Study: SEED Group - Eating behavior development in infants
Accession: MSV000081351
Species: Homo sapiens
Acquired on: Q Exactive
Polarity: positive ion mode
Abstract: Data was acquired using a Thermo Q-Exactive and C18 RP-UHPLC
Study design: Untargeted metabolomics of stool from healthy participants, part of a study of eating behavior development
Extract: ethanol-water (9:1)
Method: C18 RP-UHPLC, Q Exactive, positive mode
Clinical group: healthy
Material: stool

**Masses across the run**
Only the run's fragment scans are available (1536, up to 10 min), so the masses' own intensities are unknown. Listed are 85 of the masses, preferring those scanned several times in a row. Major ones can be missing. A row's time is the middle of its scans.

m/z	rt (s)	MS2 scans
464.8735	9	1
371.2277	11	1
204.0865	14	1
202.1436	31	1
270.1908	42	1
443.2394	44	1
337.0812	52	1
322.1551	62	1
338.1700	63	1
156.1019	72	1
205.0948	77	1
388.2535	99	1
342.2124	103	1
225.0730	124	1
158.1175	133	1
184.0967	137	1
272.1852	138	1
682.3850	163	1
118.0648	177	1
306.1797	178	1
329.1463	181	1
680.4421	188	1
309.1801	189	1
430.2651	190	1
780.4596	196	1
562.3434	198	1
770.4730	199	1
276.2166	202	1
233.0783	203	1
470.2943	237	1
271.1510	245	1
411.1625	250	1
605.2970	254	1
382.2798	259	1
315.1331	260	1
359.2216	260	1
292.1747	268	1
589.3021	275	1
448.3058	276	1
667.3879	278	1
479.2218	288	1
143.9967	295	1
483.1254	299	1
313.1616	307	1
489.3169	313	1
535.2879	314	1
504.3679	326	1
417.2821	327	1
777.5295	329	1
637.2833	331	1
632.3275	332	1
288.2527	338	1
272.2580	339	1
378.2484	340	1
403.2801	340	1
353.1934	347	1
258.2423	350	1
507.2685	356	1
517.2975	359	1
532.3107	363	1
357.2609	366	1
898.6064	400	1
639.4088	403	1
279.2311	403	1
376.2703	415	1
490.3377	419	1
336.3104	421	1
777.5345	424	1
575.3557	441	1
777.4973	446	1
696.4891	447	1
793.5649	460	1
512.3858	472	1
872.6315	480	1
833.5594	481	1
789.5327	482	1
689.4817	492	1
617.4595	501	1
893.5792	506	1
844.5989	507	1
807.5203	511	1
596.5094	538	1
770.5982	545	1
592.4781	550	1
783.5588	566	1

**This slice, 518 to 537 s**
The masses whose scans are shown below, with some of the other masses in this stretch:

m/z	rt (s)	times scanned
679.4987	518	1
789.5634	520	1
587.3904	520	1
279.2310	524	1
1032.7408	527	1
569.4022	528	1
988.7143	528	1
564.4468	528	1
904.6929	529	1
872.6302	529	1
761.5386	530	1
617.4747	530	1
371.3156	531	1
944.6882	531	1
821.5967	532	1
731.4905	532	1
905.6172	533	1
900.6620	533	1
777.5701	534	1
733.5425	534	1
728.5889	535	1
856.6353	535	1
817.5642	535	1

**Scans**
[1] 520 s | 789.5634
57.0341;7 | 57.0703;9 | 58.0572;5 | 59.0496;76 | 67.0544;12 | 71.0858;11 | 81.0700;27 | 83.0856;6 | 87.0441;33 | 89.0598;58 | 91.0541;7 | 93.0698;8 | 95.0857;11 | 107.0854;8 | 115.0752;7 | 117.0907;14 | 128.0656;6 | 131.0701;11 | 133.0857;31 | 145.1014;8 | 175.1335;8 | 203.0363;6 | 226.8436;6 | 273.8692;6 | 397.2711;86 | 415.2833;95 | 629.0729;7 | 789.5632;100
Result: Likely formula C48H78O7 ([M+Na]+, ion C48H78NaO7+). Another ion of the same compound would help confirm this. Confidence 0.72.
Peaks:
- 789.5632: C48H78NaO7+ (precursor)
- 397.2711: C24H38NaO3+
- 175.1335: C9H19O3+
- 145.1014: C11H13+
- 131.0701: C6H11O3+
- 117.0907: C6H13O2+
- 115.0752: C6H11O2+
- 107.0854: C8H11+
- 95.0857: C7H11+
- 93.0698: C7H9+
- 91.0541: C7H7+
- 87.0441: C4H7O2+
- 83.0856: C6H11+
- 81.0700: C6H9+
- 71.0858: C5H11+
- 67.0544: C5H7+
- 59.0496: C3H7O+
- 57.0703: C4H9+
- 57.0341: C3H5O+

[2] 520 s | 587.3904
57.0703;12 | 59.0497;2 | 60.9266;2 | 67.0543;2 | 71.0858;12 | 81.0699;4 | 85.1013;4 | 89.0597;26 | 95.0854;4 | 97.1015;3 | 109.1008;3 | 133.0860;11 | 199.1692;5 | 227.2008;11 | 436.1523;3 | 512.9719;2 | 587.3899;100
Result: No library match. Ranked ion formulas (unconfirmed): C28H60O10P+, score 0.37; C30H55N2O9+, score 0.18; C33H56NaO7+, score 0.14. Low-mass fragments fit 109.1008 C8H13+, 97.1015 C7H13+, 95.0854 C7H11+, 89.0597 C4H9O2+, 85.1013 C6H13+, 81.0699 C6H9+, 71.0858 C5H11+, 67.0543 C5H7+, 59.0497 C3H7O+, 57.0703 C4H9+. Possible markers: 89.0597 (polyethylene glycol unit).

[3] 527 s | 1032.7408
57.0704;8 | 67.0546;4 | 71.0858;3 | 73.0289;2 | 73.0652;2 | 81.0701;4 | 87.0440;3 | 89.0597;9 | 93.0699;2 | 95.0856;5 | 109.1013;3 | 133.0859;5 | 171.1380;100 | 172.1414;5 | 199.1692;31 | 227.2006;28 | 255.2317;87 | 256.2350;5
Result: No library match. No formula scored well. Low-mass fragments fit 95.0856 C7H11+, 89.0597 C4H9O2+, 57.0704 C4H9+.

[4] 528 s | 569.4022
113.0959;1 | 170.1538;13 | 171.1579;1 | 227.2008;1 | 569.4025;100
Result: The ion is C30H58NaO8+. Another ion of the same compound would help confirm this.

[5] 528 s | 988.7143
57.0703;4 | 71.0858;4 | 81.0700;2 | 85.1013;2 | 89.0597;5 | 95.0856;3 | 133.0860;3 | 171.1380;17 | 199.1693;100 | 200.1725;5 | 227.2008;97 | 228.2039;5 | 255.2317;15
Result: Likely formula C50H98O17 ([M+NH4]+, ion C50H102NO17+). Confidence 0.75.
Ranked candidates for C50H98O17 [M+NH4]+:
- CCCCCCCCCCCC(=O)OCCOCCOCCOCCOCCOCCOCCOCCOCCOCCOCCOCCOCCOCCOC(=O)CCCCCCCCC (in silico) 0.16
- something else 0.84
Peaks:
- 255.2317: C16H31O2+
- 227.2008: C14H27O2+
- 199.1693: C12H23O2+
- 171.1380: C10H19O2+
- 89.0597: C4H9O2+
- 71.0858: C5H11+
- 57.0703: C4H9+

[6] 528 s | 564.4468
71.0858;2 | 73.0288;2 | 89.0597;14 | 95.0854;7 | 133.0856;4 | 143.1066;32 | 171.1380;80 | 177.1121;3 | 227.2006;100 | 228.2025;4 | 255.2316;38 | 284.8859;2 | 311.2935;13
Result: Tentatively CCCCCCCCCCCC(=O)OCCOCCOCCOCCOCCOC(=O)CCCCCCC or a related isomer (C30H58O8, [M+NH4]+). Confidence 0.51.
Ranked candidates for C30H58O8 [M+NH4]+:
- CCCCCCCCCCCC(=O)OCCOCCOCCOCCOCCOC(=O)CCCCCCC 0.40
- CCCCCCCCCCCC(=O)OCCOCCOCCOCCOCCOC(=O)C(CC)CCCC 0.13
- CCCCCCCCCCCCCC(=O)OCCOCCOCCOCCOCCOC(=O)CCCCC (in silico) 0.04
- something else 0.43
Peaks:
- 311.2935: C20H39O2+
- 255.2316: C16H31O2+
- 227.2006: C14H27O2+
- 171.1380: C10H19O2+
- 143.1066: C8H15O2+
- 95.0854: C7H11+

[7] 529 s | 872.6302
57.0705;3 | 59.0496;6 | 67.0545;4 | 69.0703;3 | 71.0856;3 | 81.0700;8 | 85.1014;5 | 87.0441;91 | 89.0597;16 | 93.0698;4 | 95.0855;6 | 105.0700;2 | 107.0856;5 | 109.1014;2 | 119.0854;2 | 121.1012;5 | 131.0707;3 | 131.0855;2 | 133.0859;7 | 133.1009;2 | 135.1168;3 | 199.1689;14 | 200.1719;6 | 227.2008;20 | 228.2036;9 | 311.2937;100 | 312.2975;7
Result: [M+NH4]+ of C44H86O15; probably CCCCCCCCCCCCCCCCCC(=O)OCCOCCOCCOCCOCCOCCOCCOCCOCCOCCOCCOCCOC(C)=O or a near isomer. Confidence 0.73.
Peaks:
- 311.2937: C20H39O2+
- 227.2008: C14H27O2+
- 199.1689: C12H23O2+
- 121.1012: C9H13+
- 107.0856: C8H11+
- 95.0855: C7H11+
- 93.0698: C7H9+
- 89.0597: C4H9O2+
- 87.0441: C4H7O2+
- 85.1014: C6H13+
- 81.0700: C6H9+
- 67.0545: C5H7+
- 59.0496: C3H7O+

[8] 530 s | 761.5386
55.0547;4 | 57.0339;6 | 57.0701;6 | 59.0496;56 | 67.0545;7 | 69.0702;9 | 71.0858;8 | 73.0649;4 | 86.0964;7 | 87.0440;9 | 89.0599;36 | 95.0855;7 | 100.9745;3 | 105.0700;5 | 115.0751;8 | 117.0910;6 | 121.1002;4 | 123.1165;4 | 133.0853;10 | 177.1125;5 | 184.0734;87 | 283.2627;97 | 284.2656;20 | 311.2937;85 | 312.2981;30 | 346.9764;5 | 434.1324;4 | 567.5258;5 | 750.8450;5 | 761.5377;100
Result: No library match. No formula scored well. Low-mass fragments fit 95.0855 C7H11+, 89.0599 C4H9O2+, 87.0440 C4H7O2+, 86.0964 C5H12N+, 71.0858 C5H11+, 69.0702 C5H9+, 67.0545 C5H7+, 59.0496 C3H7O+, 57.0701 C4H9+, 57.0339 C3H5O+. Possible markers: 89.0599 (polyethylene glycol unit).

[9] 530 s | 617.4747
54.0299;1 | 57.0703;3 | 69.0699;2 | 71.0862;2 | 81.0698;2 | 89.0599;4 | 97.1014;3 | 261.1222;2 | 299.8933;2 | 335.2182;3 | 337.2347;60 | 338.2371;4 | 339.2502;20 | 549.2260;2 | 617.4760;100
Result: Best ion formula, uncertain: C36H66NaO6+. Confidence 0.68.
Peaks:
- 617.4760: C36H66NaO6+ (precursor)
- 339.2502: C18H36NaO4+
- 337.2347: C18H34NaO4+
- 335.2182: C18H32NaO4+
- 97.1014: C7H13+
- 57.0703: C4H9+

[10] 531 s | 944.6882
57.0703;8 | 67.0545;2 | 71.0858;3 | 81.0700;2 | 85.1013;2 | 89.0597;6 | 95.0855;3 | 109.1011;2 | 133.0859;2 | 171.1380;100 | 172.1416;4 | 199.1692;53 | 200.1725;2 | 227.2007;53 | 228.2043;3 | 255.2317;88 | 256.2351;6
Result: Likely formula C48H94O16 ([M+NH4]+, ion C48H98NO16+). Confidence 0.88. Class: Glycerolipids.
Ranked candidates for C48H94O16 [M+NH4]+:
- CCCCCCCCCCCCCC(=O)OCCOCCOCCOCCOCCOCCOCCOCCOCCOCCOCCOCCOCCOC(=O)CCCCCCC (in silico) 0.11
- CCCCCCCCCCCC(=O)OCCOCCOCCOCCOCCOCCOCCOCCOCCOCCOCCOCCOCCOC(=O)CCCCCCCCC (in silico) 0.10
- something else 0.79
Peaks:
- 255.2317: C16H31O2+
- 227.2007: C14H27O2+
- 199.1692: C12H23O2+
- 171.1380: C10H19O2+
- 89.0597: C4H9O2+
- 57.0703: C4H9+

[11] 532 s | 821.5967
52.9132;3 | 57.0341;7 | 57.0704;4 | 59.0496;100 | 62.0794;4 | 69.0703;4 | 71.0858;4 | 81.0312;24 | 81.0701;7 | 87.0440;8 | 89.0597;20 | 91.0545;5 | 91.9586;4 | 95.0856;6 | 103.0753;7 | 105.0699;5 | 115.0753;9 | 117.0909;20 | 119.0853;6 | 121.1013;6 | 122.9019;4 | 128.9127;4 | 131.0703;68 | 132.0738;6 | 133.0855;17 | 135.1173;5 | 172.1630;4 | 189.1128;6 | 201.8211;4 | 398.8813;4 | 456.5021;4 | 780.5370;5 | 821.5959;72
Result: Likely formula C42H86O13 ([M+Na]+, ion C42H86NaO13+). Another ion of the same compound would help confirm this. Confidence 0.70.
Peaks:
- 821.5959: C42H86NaO13+ (precursor)
- 189.1128: C9H17O4+
- 135.1173: C10H15+
- 131.0703: C6H11O3+
- 121.1013: C9H13+
- 119.0853: C9H11+
- 117.0909: C6H13O2+
- 115.0753: C6H11O2+
- 105.0699: C8H9+
- 103.0753: C5H11O2+
- 95.0856: C7H11+
- 91.0545: C7H7+
- 89.0597: C4H9O2+
- 87.0440: C4H7O2+
- 81.0701: C6H9+
- 81.0312: C3H6NaO+
- 69.0703: C5H9+
- 59.0496: C3H7O+
- 57.0704: C4H9+
- 57.0341: C3H5O+

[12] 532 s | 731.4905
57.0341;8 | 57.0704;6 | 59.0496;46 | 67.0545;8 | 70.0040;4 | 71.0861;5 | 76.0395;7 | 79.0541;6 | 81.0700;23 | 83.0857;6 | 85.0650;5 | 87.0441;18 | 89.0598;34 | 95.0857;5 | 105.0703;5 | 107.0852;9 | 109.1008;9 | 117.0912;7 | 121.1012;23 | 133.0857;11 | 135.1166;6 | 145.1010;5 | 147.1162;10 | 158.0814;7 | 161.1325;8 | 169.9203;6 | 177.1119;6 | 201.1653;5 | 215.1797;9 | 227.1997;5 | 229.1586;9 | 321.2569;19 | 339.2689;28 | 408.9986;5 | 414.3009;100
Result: Likely formula C37H72O12 ([M+Na]+, ion C37H72NaO12+). Another ion of the same compound would help confirm this. Confidence 0.82.
Peaks:
- 339.2689: C24H35O+
- 229.1586: C16H21O+
- 227.1997: C14H27O2+
- 215.1797: C16H23+
- 177.1119: C8H17O4+
- 161.1325: C12H17+
- 147.1162: C11H15+
- 145.1010: C11H13+
- 135.1166: C10H15+
- 121.1012: C9H13+
- 117.0912: C6H13O2+
- 109.1008: C8H13+
- 107.0852: C8H11+
- 105.0703: C8H9+
- 95.0857: C7H11+
- 89.0598: C4H9O2+
- 87.0441: C4H7O2+
- 85.0650: C5H9O+
- 83.0857: C6H11+
- 81.0700: C6H9+
- 79.0541: C6H7+
- 71.0861: C5H11+
- 67.0545: C5H7+
- 59.0496: C3H7O+
- 57.0704: C4H9+
- 57.0341: C3H5O+

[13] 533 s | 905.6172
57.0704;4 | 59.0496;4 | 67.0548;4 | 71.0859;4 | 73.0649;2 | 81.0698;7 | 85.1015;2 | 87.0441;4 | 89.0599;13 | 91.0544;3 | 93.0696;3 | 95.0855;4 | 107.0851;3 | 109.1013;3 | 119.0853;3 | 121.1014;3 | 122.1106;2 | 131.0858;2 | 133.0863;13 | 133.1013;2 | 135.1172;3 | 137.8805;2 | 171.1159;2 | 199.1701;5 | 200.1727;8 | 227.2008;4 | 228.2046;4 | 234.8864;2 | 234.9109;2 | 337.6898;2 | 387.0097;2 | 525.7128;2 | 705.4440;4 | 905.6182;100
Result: Likely formula C46H90O15 ([M+Na]+, ion C46H90NaO15+). Another ion of the same compound would help confirm this. Confidence 0.90.
Peaks:
- 905.6182: C46H90NaO15+ (precursor)
- 227.2008: C14H27O2+
- 199.1701: C12H23O2+
- 171.1159: C13H15+
- 135.1172: C10H15+
- 131.0858: C10H11+
- 121.1014: C9H13+
- 119.0853: C9H11+
- 109.1013: C8H13+
- 107.0851: C8H11+
- 95.0855: C7H11+
- 93.0696: C7H9+
- 91.0544: C7H7+
- 89.0599: C4H9O2+
- 87.0441: C4H7O2+
- 85.1015: C6H13+
- 81.0698: C6H9+
- 73.0649: C4H9O+
- 71.0859: C5H11+
- 67.0548: C5H7+
- 59.0496: C3H7O+
- 57.0704: C4H9+

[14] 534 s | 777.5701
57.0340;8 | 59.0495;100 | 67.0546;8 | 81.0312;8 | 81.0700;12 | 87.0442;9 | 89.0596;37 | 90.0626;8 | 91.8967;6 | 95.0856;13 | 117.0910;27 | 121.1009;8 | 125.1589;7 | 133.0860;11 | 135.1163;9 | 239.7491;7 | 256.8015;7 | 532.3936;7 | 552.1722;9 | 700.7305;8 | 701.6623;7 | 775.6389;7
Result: Tentatively CCCCCCCCCCCCCCCCCCOCCOCCOCCOCCOCCOCCOCCOCCOCCOCCOCCO or a related isomer (C40H82O12, [M+Na]+). Confidence 0.51. Class: Organooxygen compounds. Another ion of the same compound would help confirm this.
Peaks:
- 135.1163: C10H15+
- 121.1009: C9H13+
- 117.0910: C6H13O2+
- 95.0856: C7H11+
- 89.0596: C4H9O2+
- 87.0442: C4H7O2+
- 81.0700: C6H9+
- 81.0312: C3H6NaO+
- 67.0546: C5H7+
- 59.0495: C3H7O+
- 57.0340: C3H5O+

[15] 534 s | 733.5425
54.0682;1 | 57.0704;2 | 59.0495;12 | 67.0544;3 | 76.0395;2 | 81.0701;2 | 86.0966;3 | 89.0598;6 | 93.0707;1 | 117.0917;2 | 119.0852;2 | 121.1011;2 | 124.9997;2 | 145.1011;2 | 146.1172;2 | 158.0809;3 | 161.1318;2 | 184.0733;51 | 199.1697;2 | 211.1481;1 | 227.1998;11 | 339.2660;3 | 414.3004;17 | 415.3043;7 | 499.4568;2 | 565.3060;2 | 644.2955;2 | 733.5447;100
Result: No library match. No formula scored well. Low-mass fragments fit 89.0598 C4H9O2+, 86.0966 C5H12N+, 67.0544 C5H7+, 59.0495 C3H7O+.

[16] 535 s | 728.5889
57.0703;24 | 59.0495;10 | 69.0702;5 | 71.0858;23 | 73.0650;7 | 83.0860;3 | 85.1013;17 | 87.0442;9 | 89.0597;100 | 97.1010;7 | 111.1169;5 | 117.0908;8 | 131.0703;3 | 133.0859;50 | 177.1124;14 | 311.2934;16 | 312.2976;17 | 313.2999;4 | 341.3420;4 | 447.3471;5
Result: Tentatively CCCCCCCCCCCCCCCCCCOCCOCCOCCOCCOCCOCCOCCOCCOCCOCCO or a related isomer (C38H78O11, [M+NH4]+). Confidence 0.68. Class: Organooxygen compounds.
Peaks:
- 341.3420: C22H45O2+
- 311.2934: C20H39O2+
- 117.0908: C6H13O2+
- 111.1169: C8H15+
- 97.1010: C7H13+
- 87.0442: C4H7O2+
- 85.1013: C6H13+
- 73.0650: C4H9O+
- 71.0858: C5H11+
- 69.0702: C5H9+
- 59.0495: C3H7O+
- 57.0703: C4H9+

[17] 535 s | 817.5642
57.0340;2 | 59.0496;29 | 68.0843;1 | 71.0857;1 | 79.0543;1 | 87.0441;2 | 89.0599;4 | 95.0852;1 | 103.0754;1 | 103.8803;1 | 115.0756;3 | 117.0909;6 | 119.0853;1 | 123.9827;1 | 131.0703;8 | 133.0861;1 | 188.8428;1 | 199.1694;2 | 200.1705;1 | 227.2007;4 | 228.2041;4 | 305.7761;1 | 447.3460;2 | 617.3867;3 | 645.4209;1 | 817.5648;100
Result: Tentatively CCCCCCCCCCCC(=O)OCCOCCOCCOCCOCCOCCOCCOCCOCCOCCOC(=O)CCCCCCCCC or a related isomer (C42H82O13, [M+Na]+). Confidence 0.63.
Peaks:
- 817.5648: C42H82NaO13+ (precursor)
- 645.4209: C32H62NaO11+
- 617.3867: C30H58NaO11+
- 227.2007: C14H27O2+
- 199.1694: C12H23O2+
- 131.0703: C6H11O3+
- 117.0909: C6H13O2+
- 115.0756: C6H11O2+
- 89.0599: C4H9O2+
- 87.0441: C4H7O2+
- 79.0543: C6H7+
- 59.0496: C3H7O+
- 57.0340: C3H5O+

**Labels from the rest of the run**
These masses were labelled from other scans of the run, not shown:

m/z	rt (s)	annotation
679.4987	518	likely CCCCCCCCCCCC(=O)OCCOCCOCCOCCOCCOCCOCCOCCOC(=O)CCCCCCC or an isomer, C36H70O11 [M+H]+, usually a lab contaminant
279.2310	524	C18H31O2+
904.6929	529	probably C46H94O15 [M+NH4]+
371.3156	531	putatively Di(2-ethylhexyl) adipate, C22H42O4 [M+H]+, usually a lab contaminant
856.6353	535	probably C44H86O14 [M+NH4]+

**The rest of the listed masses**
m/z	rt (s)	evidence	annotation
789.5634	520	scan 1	probably C48H78O7 [M+Na]+
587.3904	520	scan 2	not assigned
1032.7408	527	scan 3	not assigned
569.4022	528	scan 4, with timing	probably [M+Na]+ of the molecule that gives 564.4468 (tentatively CCCCCCCCCCCC(=O)OCCOCCOCCOCCOCCOC(=O)CCCCCCC or an isomer), usually a lab contaminant
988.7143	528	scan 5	probably C50H98O17 [M+NH4]+
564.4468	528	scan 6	tentatively CCCCCCCCCCCC(=O)OCCOCCOCCOCCOCCOC(=O)CCCCCCC or an isomer, C30H58O8 [M+NH4]+, usually a lab contaminant
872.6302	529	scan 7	likely CCCCCCCCCCCCCCCCCC(=O)OCCOCCOCCOCCOCCOCCOCCOCCOCCOCCOCCOCCOC(C)=O or an isomer, C44H86O15 [M+NH4]+, usually a lab contaminant
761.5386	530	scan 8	not assigned
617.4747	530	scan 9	tentatively C36H66NaO6+
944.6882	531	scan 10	probably C48H94O16 [M+NH4]+
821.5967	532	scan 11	probably C42H86O13 [M+Na]+
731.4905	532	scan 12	probably C37H72O12 [M+Na]+
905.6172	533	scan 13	probably C46H90O15 [M+Na]+
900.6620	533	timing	probably [M+NH4]+ of the molecule that gives 905.6172 (C46H90O15)
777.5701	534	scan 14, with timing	tentatively CCCCCCCCCCCCCCCCCCOCCOCCOCCOCCOCCOCCOCCOCCOCCOCCOCCO or an isomer, C40H82O12 [M+Na]+, usually a lab contaminant, though it may just be [M+H-H2O]+ of the molecule that gives 817.5642 (C42H82O13), usually a lab contaminant
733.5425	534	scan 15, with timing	probably [M+Na]+ of the molecule that gives 728.5889 (C38H78O11), usually a lab contaminant
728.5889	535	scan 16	tentatively CCCCCCCCCCCCCCCCCCOCCOCCOCCOCCOCCOCCOCCOCCOCCOCCO or an isomer, C38H78O11 [M+NH4]+, usually a lab contaminant
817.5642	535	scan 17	tentatively CCCCCCCCCCCC(=O)OCCOCCOCCOCCOCCOCCOCCOCCOCCOCCOC(=O)CCCCCCCCC or an isomer, C42H82O13 [M+Na]+, usually a lab contaminant

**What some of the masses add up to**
- At 528 s, 2 masses probably come from one molecule, tentatively CCCCCCCCCCCC(=O)OCCOCCOCCOCCOCCOC(=O)CCCCCCC or an isomer (C30H58O8), usually a lab contaminant: 564.4468 [M+NH4]+ and 569.4022 [M+Na]+.
- At 533 s, 2 masses probably come from one molecule, C46H90O15: 905.6172 [M+Na]+ and 900.6620 [M+NH4]+.
- At 535 s, 2 masses probably come from one molecule, tentatively CCCCCCCCCCCCCCCCCCOCCOCCOCCOCCOCCOCCOCCOCCOCCOCCO or an isomer (C38H78O11), usually a lab contaminant: 728.5889 [M+NH4]+ and 733.5425 [M+Na]+.